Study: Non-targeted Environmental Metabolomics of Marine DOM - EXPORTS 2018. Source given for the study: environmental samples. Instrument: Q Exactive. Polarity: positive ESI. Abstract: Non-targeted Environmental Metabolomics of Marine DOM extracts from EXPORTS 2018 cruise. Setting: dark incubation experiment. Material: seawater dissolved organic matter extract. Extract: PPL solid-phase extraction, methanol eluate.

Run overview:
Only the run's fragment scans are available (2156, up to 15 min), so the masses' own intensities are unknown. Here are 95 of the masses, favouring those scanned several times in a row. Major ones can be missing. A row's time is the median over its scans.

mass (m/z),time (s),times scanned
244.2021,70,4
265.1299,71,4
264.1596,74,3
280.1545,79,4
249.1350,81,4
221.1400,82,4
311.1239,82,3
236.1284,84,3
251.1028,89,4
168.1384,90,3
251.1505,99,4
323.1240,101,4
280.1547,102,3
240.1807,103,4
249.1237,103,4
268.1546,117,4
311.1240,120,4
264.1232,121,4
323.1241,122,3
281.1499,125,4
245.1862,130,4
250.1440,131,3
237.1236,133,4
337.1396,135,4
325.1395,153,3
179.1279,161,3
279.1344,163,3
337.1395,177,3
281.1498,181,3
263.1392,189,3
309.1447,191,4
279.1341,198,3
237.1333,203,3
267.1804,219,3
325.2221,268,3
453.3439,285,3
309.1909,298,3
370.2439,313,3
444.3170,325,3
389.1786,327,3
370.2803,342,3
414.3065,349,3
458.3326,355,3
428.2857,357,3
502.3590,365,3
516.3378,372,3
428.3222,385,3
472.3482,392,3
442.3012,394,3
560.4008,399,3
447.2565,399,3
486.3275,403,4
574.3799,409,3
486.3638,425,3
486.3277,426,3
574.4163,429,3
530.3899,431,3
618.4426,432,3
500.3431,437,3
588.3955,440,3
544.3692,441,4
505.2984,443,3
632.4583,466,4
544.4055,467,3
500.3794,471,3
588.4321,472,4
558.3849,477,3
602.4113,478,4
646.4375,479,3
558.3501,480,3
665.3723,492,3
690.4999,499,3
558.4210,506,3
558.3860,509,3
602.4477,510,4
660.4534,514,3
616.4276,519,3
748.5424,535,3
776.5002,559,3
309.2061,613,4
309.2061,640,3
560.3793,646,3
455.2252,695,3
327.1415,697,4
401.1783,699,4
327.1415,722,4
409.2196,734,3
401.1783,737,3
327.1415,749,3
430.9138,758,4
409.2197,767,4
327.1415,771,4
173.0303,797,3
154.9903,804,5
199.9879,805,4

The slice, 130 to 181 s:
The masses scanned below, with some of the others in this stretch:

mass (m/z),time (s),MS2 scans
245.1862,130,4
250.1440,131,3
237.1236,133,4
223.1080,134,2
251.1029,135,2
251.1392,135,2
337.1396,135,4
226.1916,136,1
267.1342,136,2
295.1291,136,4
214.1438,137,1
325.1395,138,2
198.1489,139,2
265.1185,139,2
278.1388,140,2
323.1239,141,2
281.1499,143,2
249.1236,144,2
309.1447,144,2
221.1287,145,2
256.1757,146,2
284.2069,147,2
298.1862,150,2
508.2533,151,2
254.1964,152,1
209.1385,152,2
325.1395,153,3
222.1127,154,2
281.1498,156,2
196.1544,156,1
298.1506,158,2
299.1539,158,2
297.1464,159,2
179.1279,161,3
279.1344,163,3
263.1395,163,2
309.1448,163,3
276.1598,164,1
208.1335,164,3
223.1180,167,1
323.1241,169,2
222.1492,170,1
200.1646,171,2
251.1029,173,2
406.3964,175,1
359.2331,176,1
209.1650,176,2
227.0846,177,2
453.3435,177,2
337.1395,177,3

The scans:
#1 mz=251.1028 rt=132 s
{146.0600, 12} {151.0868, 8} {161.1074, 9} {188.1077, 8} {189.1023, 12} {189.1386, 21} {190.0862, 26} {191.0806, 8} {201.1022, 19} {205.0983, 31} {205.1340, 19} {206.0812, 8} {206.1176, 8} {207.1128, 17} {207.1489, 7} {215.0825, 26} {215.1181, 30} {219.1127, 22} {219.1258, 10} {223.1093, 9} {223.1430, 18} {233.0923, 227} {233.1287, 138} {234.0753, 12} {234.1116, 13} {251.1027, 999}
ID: Fragments: 233.0923 C12H13N2O3+, 215.0825 C12H11N2O2+, 205.0983 C11H13N2O2+, 190.0862 C11H12NO2+. The ion is C12H15N2O4+.

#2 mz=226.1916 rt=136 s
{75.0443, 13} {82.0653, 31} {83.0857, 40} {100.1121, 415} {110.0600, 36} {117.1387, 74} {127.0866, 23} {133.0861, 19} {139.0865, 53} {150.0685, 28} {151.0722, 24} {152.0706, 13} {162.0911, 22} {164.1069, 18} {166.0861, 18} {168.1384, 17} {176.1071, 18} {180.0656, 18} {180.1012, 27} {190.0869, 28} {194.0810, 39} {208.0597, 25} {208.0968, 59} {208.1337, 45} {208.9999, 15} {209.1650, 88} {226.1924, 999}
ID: Neutral losses: NH3 to 209.1650. Ion C12H24N3O+, likely [M+H]+ of C12H23N3O; structure open.

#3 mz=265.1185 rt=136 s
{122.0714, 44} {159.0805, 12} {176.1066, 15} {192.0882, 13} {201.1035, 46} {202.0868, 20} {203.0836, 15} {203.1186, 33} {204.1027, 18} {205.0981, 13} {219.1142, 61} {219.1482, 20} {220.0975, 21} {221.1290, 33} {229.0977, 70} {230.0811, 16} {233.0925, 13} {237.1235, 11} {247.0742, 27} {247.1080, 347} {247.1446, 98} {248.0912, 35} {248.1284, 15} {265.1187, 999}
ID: Peaks explained: 247.1080 C13H15N2O3+, 229.0977 C13H13N2O2+. The ion is C13H17N2O4+.

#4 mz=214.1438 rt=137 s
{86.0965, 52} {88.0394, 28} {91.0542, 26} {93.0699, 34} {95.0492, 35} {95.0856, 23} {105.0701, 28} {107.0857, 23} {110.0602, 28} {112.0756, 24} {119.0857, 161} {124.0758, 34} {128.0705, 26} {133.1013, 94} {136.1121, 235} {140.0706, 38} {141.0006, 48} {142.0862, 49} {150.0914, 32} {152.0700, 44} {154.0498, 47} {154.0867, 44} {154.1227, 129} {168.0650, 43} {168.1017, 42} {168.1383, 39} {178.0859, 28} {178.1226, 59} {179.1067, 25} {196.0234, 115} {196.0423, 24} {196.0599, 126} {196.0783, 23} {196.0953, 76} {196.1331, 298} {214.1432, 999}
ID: Fragment formulas: 196.1331 C11H18NO2+, 136.1121 C9H14N+, 119.0857 C9H11+. The ion is C11H20NO3+.

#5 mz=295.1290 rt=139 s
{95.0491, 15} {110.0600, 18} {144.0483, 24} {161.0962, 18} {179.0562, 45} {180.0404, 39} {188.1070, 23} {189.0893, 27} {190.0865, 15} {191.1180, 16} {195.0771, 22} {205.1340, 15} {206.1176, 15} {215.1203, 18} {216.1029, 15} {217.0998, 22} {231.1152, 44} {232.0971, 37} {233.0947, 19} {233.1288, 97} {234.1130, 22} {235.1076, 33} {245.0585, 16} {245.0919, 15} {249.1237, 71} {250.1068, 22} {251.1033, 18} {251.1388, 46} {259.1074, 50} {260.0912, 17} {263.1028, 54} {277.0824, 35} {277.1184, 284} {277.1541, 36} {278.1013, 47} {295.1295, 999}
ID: Assigned product ions: 277.1184 C14H17N2O4+, 263.1028 C13H15N2O4+, 259.1074 C14H15N2O3+, 251.1388 C13H19N2O3+, 249.1237 C13H17N2O3+, 233.1288 C13H17N2O2+. The ion is C14H19N2O5+.

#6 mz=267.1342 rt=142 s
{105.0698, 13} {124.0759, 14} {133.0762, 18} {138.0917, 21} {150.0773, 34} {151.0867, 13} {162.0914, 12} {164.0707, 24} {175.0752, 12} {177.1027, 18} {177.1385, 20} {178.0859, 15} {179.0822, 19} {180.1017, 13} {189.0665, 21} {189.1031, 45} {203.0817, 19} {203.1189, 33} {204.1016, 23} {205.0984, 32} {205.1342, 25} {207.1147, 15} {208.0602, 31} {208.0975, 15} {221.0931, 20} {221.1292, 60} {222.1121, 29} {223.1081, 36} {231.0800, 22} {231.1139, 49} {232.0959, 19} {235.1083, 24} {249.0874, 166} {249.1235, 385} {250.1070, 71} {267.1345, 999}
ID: Peaks explained: 250.1070 C13H16NO4+, 249.1235 C13H17N2O3+, 231.1139 C13H15N2O2+, 223.1081 C11H15N2O3+, 221.1292 C12H17N2O2+, 189.1031 C11H13N2O+. The ion is C13H19N2O4+.

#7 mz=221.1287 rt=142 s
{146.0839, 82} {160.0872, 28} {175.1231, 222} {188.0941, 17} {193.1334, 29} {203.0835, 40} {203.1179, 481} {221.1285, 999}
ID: Fragment formulas: 203.1179 C12H15N2O+, 193.1334 C11H17N2O+, 175.1231 C11H15N2+. The ion is C12H17N2O2+.

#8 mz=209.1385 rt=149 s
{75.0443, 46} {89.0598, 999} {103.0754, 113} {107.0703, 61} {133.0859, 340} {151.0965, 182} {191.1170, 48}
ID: Peaks explained: 151.0965 C6H15O4+, 133.0859 C6H13O3+, 103.0754 C5H11O2+, 89.0598 C4H9O2+. The ion is C9H21O5+. Likely class: Organooxygen compounds.

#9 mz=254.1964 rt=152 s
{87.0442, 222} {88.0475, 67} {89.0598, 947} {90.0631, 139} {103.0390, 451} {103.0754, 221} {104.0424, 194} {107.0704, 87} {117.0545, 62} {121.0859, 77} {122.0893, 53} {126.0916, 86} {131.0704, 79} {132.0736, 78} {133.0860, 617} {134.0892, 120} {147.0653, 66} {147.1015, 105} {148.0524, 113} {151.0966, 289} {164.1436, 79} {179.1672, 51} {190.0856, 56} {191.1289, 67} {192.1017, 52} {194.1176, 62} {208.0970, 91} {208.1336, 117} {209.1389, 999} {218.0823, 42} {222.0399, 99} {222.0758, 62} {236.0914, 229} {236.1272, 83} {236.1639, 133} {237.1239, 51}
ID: Assigned ions: 209.1389 C9H21O5+, 133.0860 C6H13O3+, 89.0598 C4H9O2+. Ion C11H28NO5+, likely [M+NH4]+ of C11H24O5; structure open.

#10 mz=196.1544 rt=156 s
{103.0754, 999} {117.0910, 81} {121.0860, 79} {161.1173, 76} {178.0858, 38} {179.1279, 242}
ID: Peaks explained: 179.1279 C8H19O4+, 121.0860 C5H13O3+, 117.0910 C6H13O2+, 103.0754 C5H11O2+. Ion C8H22NO4+, likely [M+NH4]+ of C8H18O4; structure open.
Ranked candidates for C8H18O4 [M+NH4]+:
8% 2-(2-(2-ethoxyethoxy)ethoxy)ethanol, COCCOCCOCCOC
3% 3-[3-(2-hydroxyethoxy)propoxy]propan-1-ol, OCCCOCCCOCCO
3% 1-[1-(2-hydroxyethoxy)propan-2-yloxy]propan-2-ol, CC(O)COC(C)COCCO (in silico)
86% other

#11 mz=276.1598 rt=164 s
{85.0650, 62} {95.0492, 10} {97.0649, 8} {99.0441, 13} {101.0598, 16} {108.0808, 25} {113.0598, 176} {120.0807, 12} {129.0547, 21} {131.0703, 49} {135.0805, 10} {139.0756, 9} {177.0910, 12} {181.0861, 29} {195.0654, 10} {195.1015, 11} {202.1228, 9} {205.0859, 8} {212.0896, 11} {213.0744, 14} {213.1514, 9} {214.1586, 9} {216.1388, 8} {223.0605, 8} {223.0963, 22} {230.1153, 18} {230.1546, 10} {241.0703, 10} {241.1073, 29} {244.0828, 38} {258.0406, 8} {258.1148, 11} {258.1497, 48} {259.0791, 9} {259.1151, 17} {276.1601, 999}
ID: Assigned product ions: 258.1497 C16H20NO2+, 181.0861 C10H13O3+, 131.0703 C6H11O3+, 113.0598 C6H9O2+, 108.0808 C7H10N+, 85.0650 C5H9O+. The ion is C16H22NO3+.

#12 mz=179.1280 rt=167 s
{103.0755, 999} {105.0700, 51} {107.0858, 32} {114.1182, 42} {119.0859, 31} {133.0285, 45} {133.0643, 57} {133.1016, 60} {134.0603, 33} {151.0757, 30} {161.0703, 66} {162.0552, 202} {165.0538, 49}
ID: Comes out with scan 10, and together they fit one molecule, C8H18O4, as [M+NH4]+ there and [M+H]+ here. That would make the ion C8H19O4+.
Ranked candidates for C8H18O4 [M+H]+:
13% 2-(2-(2-ethoxyethoxy)ethoxy)ethanol, COCCOCCOCCOC
4% 3-[3-(2-hydroxyethoxy)propoxy]propan-1-ol, OCCCOCCCOCCO
83% other

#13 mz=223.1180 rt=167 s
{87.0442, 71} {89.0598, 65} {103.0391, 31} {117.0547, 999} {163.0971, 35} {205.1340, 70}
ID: Fragment formulas: 117.0547 C5H9O3+, 89.0598 C4H9O2+, 87.0442 C4H7O2+. Ion C9H19O6+, likely [M+H]+ of C9H18O6; structure open.
Ranked candidates for C9H18O6 [M+H]+:
22% methyl 2-[2-[2-(2-hydroxyethoxy)ethoxy]ethoxy]acetate, COC(=O)COCCOCCOCCO
12% 2-[2-(2-hydroxyethoxy)ethoxy]ethyl 2-methoxyacetate, COCC(=O)OCCOCCOCCO
66% other

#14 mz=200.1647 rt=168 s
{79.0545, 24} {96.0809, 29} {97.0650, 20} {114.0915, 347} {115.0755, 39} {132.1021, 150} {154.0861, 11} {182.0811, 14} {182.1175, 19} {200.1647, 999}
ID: Assigned product ions: 132.1021 C6H14NO2+, 114.0915 C6H12NO+. Ion C11H22NO2+, likely [M+H]+ of C11H21NO2; structure open. Likely class: Fatty Acyls.
Ranked candidates for C11H21NO2 [M+H]+:
14% 6-(cyclopentylamino)hexanoic acid, O=C(O)CCCCCNC1CCCC1
3% cyclopentyl 6-aminohexanoate, NCCCCCC(=O)OC1CCCC1
83% other

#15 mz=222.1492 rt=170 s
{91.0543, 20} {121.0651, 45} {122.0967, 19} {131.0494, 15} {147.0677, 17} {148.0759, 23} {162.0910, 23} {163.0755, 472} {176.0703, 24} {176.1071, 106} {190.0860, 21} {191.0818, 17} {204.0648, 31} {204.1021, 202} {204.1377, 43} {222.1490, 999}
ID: Peaks explained: 204.1377 C13H18NO+, 176.1071 C11H14NO+, 163.0755 C10H11O2+, 121.0651 C8H9O+. The ion is C13H20NO2+.

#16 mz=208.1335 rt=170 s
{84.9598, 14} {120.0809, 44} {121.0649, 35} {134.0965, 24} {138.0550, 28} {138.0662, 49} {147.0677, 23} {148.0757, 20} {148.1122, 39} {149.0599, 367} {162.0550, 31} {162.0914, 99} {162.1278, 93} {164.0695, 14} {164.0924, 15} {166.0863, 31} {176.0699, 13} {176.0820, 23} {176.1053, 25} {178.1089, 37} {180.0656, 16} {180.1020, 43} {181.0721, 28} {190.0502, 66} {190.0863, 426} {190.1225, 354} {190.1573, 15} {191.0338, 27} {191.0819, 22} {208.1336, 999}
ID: Neutral losses: H2O to 190.1225, CH2O2 to 162.1278, C2H6O to 162.0914, C3H9N to 149.0599. Assigned product ions: 190.1225 C12H16NO+, 149.0599 C9H9O2+. The ion is C12H18NO2+.

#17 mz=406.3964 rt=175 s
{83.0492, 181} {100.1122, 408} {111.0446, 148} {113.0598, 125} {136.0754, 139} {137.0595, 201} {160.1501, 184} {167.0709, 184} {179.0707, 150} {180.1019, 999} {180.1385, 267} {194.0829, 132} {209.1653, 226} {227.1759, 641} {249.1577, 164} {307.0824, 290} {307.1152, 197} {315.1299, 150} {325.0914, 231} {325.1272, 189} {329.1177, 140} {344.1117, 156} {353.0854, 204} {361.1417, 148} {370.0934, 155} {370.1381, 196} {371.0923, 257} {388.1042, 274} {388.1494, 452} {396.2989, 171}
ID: Low-mass fragments fit 167.0709 C9H11O3+, 136.0754 C8H10NO+, 111.0446 C6H7O2+, 100.1122 C6H14N+, 83.0492 C5H7O+.

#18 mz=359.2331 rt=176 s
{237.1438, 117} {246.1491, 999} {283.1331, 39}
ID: Ion C21H31N2O3+, likely [M+H]+ of C21H30N2O3; structure open.

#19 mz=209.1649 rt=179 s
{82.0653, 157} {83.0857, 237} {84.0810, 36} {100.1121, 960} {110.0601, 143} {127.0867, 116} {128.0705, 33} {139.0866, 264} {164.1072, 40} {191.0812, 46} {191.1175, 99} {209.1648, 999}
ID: Fragments: 139.0866 C7H11N2O+, 100.1121 C6H14N+, 83.0857 C6H11+. The ion is C12H21N2O+.

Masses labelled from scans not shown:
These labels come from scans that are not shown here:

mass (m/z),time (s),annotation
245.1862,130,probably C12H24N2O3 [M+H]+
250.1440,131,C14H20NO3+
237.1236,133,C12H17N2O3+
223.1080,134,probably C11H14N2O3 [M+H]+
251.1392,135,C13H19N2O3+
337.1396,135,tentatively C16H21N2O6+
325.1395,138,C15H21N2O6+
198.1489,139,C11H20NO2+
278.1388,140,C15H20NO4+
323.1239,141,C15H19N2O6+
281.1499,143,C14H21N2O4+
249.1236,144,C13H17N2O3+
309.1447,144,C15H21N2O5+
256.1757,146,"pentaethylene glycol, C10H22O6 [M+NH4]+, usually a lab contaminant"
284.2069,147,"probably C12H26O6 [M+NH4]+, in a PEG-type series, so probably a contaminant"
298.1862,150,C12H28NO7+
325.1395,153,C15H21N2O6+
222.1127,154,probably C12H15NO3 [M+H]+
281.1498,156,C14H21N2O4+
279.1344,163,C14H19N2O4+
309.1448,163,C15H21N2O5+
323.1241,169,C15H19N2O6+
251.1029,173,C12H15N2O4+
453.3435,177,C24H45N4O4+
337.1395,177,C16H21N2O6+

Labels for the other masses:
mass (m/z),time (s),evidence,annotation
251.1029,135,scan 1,C12H15N2O4+
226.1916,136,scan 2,probably C12H23N3O [M+H]+
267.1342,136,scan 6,C13H19N2O4+
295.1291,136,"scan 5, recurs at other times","C14H19N2O5+ (perhaps background, or a peak's tail)"
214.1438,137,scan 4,C11H20NO3+
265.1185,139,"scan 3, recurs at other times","C13H17N2O4+ (perhaps background, or a peak's tail)"
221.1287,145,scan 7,C12H17N2O2+
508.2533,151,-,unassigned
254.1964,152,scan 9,probably C11H24O5 [M+NH4]+
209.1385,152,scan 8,C9H21O5+
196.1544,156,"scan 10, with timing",probably [M+NH4]+ of the molecule that gives 179.1279 (C8H18O4)
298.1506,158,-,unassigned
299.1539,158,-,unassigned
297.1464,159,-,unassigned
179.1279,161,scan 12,probably C8H18O4 [M+H]+
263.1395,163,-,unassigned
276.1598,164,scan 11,C16H22NO3+
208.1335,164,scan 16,C12H18NO2+
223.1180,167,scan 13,probably C9H18O6 [M+H]+
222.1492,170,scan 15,C13H20NO2+
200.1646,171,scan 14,probably C11H21NO2 [M+H]+
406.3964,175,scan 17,unassigned
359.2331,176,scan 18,probably C21H30N2O3 [M+H]+
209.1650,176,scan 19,C12H21N2O+
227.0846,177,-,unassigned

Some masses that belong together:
- At 161 s, 2 masses probably come from one molecule, C8H18O4: 179.1279 [M+H]+ and 196.1544 [M+NH4]+.